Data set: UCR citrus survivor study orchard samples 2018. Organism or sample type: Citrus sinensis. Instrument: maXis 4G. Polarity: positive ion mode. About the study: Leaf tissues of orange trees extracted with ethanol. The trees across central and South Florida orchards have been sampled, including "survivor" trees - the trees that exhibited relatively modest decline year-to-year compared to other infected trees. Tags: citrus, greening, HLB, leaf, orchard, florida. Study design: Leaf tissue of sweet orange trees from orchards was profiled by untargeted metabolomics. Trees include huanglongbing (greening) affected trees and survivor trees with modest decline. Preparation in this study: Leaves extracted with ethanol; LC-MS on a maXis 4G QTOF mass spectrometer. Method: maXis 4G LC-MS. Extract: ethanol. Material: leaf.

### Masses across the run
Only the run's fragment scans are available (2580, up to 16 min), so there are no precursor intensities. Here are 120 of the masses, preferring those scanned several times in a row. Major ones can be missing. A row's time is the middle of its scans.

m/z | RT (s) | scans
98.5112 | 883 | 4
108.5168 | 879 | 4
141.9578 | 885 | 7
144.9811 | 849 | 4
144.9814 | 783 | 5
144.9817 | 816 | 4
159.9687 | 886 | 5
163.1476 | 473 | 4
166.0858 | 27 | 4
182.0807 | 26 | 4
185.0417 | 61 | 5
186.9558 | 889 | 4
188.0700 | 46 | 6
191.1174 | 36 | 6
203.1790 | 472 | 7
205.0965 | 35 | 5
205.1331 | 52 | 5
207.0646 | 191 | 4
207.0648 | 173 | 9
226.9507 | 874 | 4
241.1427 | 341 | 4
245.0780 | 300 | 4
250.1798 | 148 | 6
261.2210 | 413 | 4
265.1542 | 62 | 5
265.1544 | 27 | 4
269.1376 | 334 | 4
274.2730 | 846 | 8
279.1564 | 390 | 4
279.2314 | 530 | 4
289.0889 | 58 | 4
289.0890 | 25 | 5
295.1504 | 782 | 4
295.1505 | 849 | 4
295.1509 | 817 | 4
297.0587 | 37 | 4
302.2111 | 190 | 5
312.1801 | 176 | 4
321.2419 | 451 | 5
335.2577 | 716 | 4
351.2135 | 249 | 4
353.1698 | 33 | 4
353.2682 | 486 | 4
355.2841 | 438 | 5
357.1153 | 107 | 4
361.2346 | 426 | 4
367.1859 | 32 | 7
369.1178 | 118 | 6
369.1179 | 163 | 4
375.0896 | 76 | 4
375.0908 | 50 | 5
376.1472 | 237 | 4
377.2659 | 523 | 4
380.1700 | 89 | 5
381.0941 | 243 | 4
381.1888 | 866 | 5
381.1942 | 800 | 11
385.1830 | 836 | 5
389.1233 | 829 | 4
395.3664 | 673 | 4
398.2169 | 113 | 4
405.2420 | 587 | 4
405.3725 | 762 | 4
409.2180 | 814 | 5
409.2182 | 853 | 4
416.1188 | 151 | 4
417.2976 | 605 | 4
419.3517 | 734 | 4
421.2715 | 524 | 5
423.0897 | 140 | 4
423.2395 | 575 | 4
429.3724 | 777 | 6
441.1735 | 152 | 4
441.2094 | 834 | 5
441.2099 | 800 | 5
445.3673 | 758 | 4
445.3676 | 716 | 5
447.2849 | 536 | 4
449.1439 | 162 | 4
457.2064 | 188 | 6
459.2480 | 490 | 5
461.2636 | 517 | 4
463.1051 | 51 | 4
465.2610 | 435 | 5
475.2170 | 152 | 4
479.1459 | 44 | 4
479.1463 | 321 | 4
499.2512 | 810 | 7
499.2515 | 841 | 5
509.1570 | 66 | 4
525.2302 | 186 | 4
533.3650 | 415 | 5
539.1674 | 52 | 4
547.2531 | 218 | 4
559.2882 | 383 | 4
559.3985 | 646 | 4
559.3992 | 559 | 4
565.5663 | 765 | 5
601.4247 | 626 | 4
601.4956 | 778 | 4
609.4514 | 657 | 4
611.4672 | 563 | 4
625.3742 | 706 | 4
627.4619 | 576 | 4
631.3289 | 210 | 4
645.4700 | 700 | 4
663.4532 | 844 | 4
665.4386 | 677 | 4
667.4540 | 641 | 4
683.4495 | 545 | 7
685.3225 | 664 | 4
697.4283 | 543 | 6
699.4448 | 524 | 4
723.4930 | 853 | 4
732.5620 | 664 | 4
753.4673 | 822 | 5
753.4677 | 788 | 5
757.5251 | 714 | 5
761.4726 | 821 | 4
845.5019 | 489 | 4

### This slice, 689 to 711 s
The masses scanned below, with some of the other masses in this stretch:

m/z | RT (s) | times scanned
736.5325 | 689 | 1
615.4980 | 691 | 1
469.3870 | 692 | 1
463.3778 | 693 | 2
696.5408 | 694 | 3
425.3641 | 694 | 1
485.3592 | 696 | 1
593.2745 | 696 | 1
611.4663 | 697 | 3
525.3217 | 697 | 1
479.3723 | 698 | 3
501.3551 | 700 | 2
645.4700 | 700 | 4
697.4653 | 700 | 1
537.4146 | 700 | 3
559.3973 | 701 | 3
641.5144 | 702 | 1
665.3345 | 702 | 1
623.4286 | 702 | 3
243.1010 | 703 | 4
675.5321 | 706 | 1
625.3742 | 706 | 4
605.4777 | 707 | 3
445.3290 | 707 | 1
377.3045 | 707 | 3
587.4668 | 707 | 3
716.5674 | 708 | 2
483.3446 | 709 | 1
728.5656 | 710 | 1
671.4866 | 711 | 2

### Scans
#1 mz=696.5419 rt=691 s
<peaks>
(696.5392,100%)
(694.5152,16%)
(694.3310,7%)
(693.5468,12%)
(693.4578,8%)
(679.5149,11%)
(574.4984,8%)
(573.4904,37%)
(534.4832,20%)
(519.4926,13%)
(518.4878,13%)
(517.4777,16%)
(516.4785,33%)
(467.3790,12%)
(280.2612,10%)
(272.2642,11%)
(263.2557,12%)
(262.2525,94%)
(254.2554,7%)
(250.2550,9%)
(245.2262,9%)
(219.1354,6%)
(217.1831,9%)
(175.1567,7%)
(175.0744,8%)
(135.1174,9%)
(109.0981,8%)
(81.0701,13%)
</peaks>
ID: Likely the lipid HexCer 34:3;O2 (C40H73NO8, [M+H]+).
Assigned peaks:
  696.5392 C40H74NO8+ (precursor)
  679.5149 C40H71O8+
  534.4832 C34H64NO3+
  519.4926 C38H63+
  517.4777 C31H65O5+
  280.2612 C18H34NO+
  262.2525 C18H32N+
  245.2262 C18H29+
  175.0744 C11H11O2+
  81.0701 C6H9+

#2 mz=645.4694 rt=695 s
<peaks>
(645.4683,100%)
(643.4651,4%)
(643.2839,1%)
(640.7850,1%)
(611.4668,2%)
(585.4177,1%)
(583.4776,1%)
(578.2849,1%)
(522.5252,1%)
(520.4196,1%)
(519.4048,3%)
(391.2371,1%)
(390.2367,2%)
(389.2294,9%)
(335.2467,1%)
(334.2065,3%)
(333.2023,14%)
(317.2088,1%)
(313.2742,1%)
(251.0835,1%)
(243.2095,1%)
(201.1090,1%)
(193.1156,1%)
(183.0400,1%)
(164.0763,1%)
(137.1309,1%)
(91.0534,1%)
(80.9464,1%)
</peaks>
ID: Tentative composition C37H66NaO7+.
Assigned peaks:
  645.4683 C37H66NaO7+ (precursor)
  519.4048 C32H55O5+
  390.2367 C21H35NaO5+•
  389.2294 C21H34NaO5+
  333.2023 C18H30NaO4+
  243.2095 C18H27+
  201.1090 C8H18NaO4+
  137.1309 C10H17+
  91.0534 C7H7+

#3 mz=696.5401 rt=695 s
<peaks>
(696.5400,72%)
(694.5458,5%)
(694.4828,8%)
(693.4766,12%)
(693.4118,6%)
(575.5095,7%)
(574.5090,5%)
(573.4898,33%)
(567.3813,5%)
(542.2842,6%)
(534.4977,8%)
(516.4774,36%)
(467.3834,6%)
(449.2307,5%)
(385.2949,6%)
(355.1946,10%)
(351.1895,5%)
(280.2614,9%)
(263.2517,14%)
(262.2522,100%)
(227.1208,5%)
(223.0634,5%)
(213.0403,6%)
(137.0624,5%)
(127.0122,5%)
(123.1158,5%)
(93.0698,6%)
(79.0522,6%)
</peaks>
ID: Composition C40H74NO8+; not identified further.
Assigned peaks:
  696.5400 C40H74NO8+ (precursor)
  516.4774 C34H62NO2+
  385.2949 C22H41O5+
  280.2614 C18H34NO+
  262.2522 C18H32N+
  123.1158 C9H15+
  93.0698 C7H9+

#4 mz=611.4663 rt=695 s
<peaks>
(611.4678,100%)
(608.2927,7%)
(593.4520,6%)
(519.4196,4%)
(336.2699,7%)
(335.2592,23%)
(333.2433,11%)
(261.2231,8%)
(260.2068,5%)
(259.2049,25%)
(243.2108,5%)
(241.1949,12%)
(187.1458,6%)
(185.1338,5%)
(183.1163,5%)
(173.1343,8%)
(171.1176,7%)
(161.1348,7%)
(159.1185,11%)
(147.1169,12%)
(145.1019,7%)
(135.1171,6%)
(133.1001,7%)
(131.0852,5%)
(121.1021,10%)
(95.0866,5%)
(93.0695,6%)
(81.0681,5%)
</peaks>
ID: Composition C39H63O5+; not identified further. A better scan would help confirm this.

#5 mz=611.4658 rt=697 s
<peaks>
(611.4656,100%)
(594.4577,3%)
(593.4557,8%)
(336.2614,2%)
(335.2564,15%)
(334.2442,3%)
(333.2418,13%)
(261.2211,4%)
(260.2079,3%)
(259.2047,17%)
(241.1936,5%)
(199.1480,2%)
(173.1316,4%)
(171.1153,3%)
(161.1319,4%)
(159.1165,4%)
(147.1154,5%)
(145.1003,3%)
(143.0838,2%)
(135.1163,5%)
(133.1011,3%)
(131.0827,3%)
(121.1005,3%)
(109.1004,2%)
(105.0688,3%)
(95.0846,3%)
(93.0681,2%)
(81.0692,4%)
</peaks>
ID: Composition C39H63O5+; not identified further.
Assigned peaks:
  611.4656 C39H63O5+ (precursor)
  593.4557 C39H61O4+
  335.2564 C21H35O3+
  333.2418 C21H33O3+
  261.2211 C18H29O+
  259.2047 C18H27O+
  241.1936 C18H25+
  199.1480 C15H19+
  173.1316 C13H17+
  171.1153 C13H15+
  161.1319 C12H17+
  159.1165 C12H15+
  147.1154 C11H15+
  145.1003 C11H13+
  135.1163 C10H15+
  133.1011 C10H13+
  121.1005 C9H13+
  109.1004 C8H13+
  105.0688 C8H9+
  95.0846 C7H11+
  81.0692 C6H9+

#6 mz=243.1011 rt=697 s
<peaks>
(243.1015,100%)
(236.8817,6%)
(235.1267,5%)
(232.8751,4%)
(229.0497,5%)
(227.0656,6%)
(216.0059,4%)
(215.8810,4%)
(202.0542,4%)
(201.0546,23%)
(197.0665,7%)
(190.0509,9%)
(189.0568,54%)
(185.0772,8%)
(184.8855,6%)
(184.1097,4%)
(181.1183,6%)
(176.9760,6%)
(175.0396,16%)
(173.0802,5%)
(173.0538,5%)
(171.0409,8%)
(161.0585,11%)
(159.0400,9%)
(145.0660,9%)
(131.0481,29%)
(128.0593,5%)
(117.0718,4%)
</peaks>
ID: Composition C15H15O3+; not identified further.

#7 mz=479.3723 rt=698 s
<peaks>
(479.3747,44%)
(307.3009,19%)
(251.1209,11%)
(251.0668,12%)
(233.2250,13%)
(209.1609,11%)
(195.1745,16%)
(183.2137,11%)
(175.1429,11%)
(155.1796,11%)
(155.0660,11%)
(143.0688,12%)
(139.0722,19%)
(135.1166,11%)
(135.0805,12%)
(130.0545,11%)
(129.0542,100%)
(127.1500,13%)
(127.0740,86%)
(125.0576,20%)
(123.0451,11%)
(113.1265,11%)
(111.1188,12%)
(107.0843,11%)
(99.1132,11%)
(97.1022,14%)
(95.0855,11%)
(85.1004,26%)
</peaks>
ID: Tentative composition C29H51O5+.
Chance of each structure for C29H50O5 [M+H]+:
  Homocastasterone, CCC(C(C)C)C(O)C(O)C(C)C1CCC2C3CC(=O)C4CC(O)C(O)CC4(C)C3CCC12C: 14%
  other: 86%
Assigned peaks:
  479.3747 C29H51O5+ (precursor)
  233.2250 C17H29+
  195.1745 C13H23O+
  155.1796 C11H23+
  143.0688 C7H11O3+
  135.1166 C10H15+
  135.0805 C9H11O+
  129.0542 C6H9O3+
  127.0740 C7H11O2+
  107.0843 C8H11+
  95.0855 C7H11+
  85.1004 C6H13+

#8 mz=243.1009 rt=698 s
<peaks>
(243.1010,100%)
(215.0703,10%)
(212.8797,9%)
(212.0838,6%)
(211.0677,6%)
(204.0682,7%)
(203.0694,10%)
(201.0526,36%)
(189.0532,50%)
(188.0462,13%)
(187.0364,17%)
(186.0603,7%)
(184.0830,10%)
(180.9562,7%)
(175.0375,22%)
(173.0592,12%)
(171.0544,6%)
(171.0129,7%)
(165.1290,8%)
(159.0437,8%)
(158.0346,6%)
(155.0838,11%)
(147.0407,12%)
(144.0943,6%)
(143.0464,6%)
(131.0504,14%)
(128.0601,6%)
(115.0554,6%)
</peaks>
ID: Composition C15H15O3+; not identified further.

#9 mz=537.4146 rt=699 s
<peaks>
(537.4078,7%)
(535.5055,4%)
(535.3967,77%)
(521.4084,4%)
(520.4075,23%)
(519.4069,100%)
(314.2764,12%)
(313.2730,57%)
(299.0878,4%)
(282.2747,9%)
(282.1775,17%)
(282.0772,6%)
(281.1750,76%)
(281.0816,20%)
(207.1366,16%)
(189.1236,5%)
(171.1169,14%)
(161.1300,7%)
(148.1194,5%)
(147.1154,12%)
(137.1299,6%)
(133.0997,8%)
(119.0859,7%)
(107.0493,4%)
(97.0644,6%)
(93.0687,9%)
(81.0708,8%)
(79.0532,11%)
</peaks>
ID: Tentative composition C32H57O6+. A better scan would help confirm this.

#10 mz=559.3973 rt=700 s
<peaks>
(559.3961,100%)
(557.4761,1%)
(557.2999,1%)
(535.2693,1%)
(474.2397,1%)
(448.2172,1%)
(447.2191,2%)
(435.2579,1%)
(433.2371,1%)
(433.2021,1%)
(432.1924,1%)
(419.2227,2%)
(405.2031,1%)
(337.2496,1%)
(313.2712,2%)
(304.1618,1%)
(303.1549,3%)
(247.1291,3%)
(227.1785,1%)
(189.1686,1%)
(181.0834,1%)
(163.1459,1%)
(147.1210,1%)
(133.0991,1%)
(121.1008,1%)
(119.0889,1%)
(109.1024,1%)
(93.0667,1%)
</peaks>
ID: Tentative composition C32H56NaO6+. A better scan would help confirm this.

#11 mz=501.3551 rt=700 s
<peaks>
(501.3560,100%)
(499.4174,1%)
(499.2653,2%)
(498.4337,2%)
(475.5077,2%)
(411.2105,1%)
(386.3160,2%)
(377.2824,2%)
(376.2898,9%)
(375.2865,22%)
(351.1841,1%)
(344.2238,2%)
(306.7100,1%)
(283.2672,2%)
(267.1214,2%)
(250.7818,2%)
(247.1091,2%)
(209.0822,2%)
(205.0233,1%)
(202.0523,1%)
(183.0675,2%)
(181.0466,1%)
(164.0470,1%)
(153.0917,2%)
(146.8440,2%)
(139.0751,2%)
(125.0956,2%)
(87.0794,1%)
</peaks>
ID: Tentative composition C29H50NaO5+. This ion alone may not settle the call.
Assigned peaks:
  501.3560 C29H50NaO5+ (precursor)
  377.2824 C27H37O+
  267.1214 C14H19O5+
  181.0466 C7H10NaO4+
  139.0751 C8H11O2+
  125.0956 C8H13O+
  87.0794 C5H11O+

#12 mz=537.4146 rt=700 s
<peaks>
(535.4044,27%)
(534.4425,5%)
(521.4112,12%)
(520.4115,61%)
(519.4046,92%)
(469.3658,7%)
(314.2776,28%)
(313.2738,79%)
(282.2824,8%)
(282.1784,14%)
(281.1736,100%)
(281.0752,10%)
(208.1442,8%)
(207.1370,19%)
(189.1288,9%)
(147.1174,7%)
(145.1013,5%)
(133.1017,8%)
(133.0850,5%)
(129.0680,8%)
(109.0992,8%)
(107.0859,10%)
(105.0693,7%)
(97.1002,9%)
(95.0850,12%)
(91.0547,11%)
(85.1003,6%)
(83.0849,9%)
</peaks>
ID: Likely formula C32H56O6 ([M+H]+, ion C32H57O6+).
Assigned peaks:
  520.4115 C32H56O5+•
  519.4046 C32H55O5+
  469.3658 C31H49O3+
  313.2738 C19H37O3+
  281.1736 C16H25O4+
  207.1370 C13H19O2+
  145.1013 C11H13+
  107.0859 C8H11+
  105.0693 C8H9+
  97.1002 C7H13+
  95.0850 C7H11+
  91.0547 C7H7+
  85.1003 C6H13+
  83.0849 C6H11+

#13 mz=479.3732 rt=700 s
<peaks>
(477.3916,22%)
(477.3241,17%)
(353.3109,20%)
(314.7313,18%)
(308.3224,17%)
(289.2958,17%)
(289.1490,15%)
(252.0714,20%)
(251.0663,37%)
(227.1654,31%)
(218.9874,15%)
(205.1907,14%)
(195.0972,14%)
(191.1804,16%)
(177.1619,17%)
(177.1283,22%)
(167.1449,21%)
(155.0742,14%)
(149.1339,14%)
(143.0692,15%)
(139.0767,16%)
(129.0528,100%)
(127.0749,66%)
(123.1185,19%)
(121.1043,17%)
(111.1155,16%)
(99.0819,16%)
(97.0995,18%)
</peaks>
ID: Tentative composition C29H51O5+. A better scan would help confirm this. Some main peaks are unassigned, so the spectrum may be mixed.

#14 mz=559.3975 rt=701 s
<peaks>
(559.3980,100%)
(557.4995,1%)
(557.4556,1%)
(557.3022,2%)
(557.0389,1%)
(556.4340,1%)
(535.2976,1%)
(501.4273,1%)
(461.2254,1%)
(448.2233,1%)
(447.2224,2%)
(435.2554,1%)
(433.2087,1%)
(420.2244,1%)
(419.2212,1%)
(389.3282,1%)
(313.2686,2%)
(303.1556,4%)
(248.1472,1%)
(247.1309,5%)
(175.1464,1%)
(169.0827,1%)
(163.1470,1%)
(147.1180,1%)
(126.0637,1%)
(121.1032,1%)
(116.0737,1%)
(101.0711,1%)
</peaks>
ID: Appears at about the same time as scan 12, and the two masses fit one molecule, C32H56O6, as [M+H]+ there and [M+Na]+ here. Going by this scan only: Small ions: 163.1470 C12H19+, 101.0711 C4H9N2O+.

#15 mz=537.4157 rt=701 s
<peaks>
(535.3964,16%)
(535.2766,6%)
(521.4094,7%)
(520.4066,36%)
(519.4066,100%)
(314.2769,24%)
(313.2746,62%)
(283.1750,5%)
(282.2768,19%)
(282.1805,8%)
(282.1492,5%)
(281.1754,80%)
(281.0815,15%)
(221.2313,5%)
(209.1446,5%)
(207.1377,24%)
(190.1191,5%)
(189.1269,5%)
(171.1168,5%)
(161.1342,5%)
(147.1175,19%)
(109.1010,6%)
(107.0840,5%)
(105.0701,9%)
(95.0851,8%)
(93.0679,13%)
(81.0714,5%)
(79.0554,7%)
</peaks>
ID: Tentative composition C32H57O6+. A better scan would help confirm this.

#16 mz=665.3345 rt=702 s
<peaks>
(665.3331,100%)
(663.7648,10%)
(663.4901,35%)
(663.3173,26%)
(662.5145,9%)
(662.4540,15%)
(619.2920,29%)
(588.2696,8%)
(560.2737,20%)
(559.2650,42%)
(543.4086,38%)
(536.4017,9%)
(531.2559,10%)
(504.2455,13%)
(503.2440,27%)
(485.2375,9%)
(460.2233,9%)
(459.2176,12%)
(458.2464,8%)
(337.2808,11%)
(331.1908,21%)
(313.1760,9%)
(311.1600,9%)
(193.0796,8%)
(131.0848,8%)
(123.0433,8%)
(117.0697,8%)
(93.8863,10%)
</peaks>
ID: Neutral losses: C2H6O to 619.2920. Small ions: 131.0848 C10H11+, 117.0697 C9H9+.

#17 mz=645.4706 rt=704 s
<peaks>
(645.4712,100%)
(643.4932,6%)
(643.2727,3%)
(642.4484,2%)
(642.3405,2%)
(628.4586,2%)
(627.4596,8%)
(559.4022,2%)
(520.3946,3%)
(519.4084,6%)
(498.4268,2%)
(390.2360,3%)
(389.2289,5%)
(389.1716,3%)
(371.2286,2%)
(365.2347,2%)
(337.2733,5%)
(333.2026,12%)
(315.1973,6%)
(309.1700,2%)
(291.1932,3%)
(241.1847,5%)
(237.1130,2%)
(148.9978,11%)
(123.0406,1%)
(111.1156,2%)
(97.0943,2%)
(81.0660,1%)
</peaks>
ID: Tentative composition C37H66NaO7+. A better scan would help confirm this.

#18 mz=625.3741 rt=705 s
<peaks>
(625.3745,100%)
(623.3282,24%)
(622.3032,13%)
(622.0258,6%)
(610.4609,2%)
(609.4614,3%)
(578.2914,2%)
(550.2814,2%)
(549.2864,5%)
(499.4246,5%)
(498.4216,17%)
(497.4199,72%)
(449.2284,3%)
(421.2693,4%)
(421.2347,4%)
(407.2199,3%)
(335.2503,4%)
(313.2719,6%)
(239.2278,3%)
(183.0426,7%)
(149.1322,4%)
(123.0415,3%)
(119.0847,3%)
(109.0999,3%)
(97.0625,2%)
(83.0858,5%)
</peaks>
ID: Small ions: 149.1322 C11H17+, 83.0858 C6H11+.

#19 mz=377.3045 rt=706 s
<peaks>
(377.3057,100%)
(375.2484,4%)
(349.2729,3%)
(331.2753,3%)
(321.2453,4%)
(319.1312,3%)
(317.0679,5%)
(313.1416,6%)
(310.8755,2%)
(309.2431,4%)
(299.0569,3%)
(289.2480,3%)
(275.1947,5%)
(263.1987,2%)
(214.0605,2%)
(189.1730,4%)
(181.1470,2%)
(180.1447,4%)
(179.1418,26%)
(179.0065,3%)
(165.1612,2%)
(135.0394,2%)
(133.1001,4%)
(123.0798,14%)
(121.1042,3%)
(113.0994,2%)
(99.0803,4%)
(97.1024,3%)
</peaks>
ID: Composition C24H41O3+; not identified further.

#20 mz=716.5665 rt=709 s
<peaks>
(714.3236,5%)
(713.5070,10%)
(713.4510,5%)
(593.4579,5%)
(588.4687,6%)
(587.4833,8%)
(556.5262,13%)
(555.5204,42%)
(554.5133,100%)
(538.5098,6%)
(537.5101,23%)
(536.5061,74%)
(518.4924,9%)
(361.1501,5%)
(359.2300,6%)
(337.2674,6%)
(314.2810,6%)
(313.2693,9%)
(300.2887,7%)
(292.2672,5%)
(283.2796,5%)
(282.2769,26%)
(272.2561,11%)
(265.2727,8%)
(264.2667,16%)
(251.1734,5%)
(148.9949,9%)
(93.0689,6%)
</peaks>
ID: [M+H-H2O]+ of HexCer 34:0;O4, C40H79NO10.
Assigned peaks:
  593.4579 C32H65O9+
  587.4833 C34H67O7+
  554.5133 C34H68NO4+
  518.4924 C34H64NO2+
  300.2887 C18H38NO2+
  282.2769 C18H36NO+
  272.2561 C16H34NO2+
  264.2667 C18H34N+
  93.0689 C7H9+

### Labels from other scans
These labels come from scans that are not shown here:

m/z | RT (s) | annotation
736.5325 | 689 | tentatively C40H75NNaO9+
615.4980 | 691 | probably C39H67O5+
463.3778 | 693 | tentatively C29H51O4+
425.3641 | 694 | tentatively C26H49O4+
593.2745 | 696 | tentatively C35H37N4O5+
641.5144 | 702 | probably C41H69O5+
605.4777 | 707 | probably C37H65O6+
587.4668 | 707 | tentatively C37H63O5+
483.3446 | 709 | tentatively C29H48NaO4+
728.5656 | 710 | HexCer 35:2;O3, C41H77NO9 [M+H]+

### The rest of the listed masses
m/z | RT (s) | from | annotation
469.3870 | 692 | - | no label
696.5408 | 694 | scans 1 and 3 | likely HexCer 34:3;O2, C40H73NO8 [M+H]+
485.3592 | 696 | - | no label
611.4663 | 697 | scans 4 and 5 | probably C39H63O5+
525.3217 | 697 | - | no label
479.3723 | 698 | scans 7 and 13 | tentatively C29H51O5+
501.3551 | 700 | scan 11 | tentatively C29H50NaO5+
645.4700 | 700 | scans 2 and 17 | tentatively C37H66NaO7+
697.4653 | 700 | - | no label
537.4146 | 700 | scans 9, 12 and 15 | probably C32H56O6 [M+H]+
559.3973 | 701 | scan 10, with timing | probably [M+Na]+ of the molecule that gives 537.4146 (C32H56O6)
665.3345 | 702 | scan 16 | no label
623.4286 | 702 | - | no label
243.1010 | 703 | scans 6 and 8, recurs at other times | probably C15H15O3+ (perhaps background, or a peak's tail)
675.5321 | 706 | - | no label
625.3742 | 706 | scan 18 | no label
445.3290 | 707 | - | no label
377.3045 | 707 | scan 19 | probably C24H41O3+
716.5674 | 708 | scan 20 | HexCer 34:0;O4, C40H79NO10 [M+H-H2O]+
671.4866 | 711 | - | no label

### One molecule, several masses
- At 700 s, 2 masses probably come from one molecule, C32H56O6: 537.4146 [M+H]+ and 559.3973 [M+Na]+.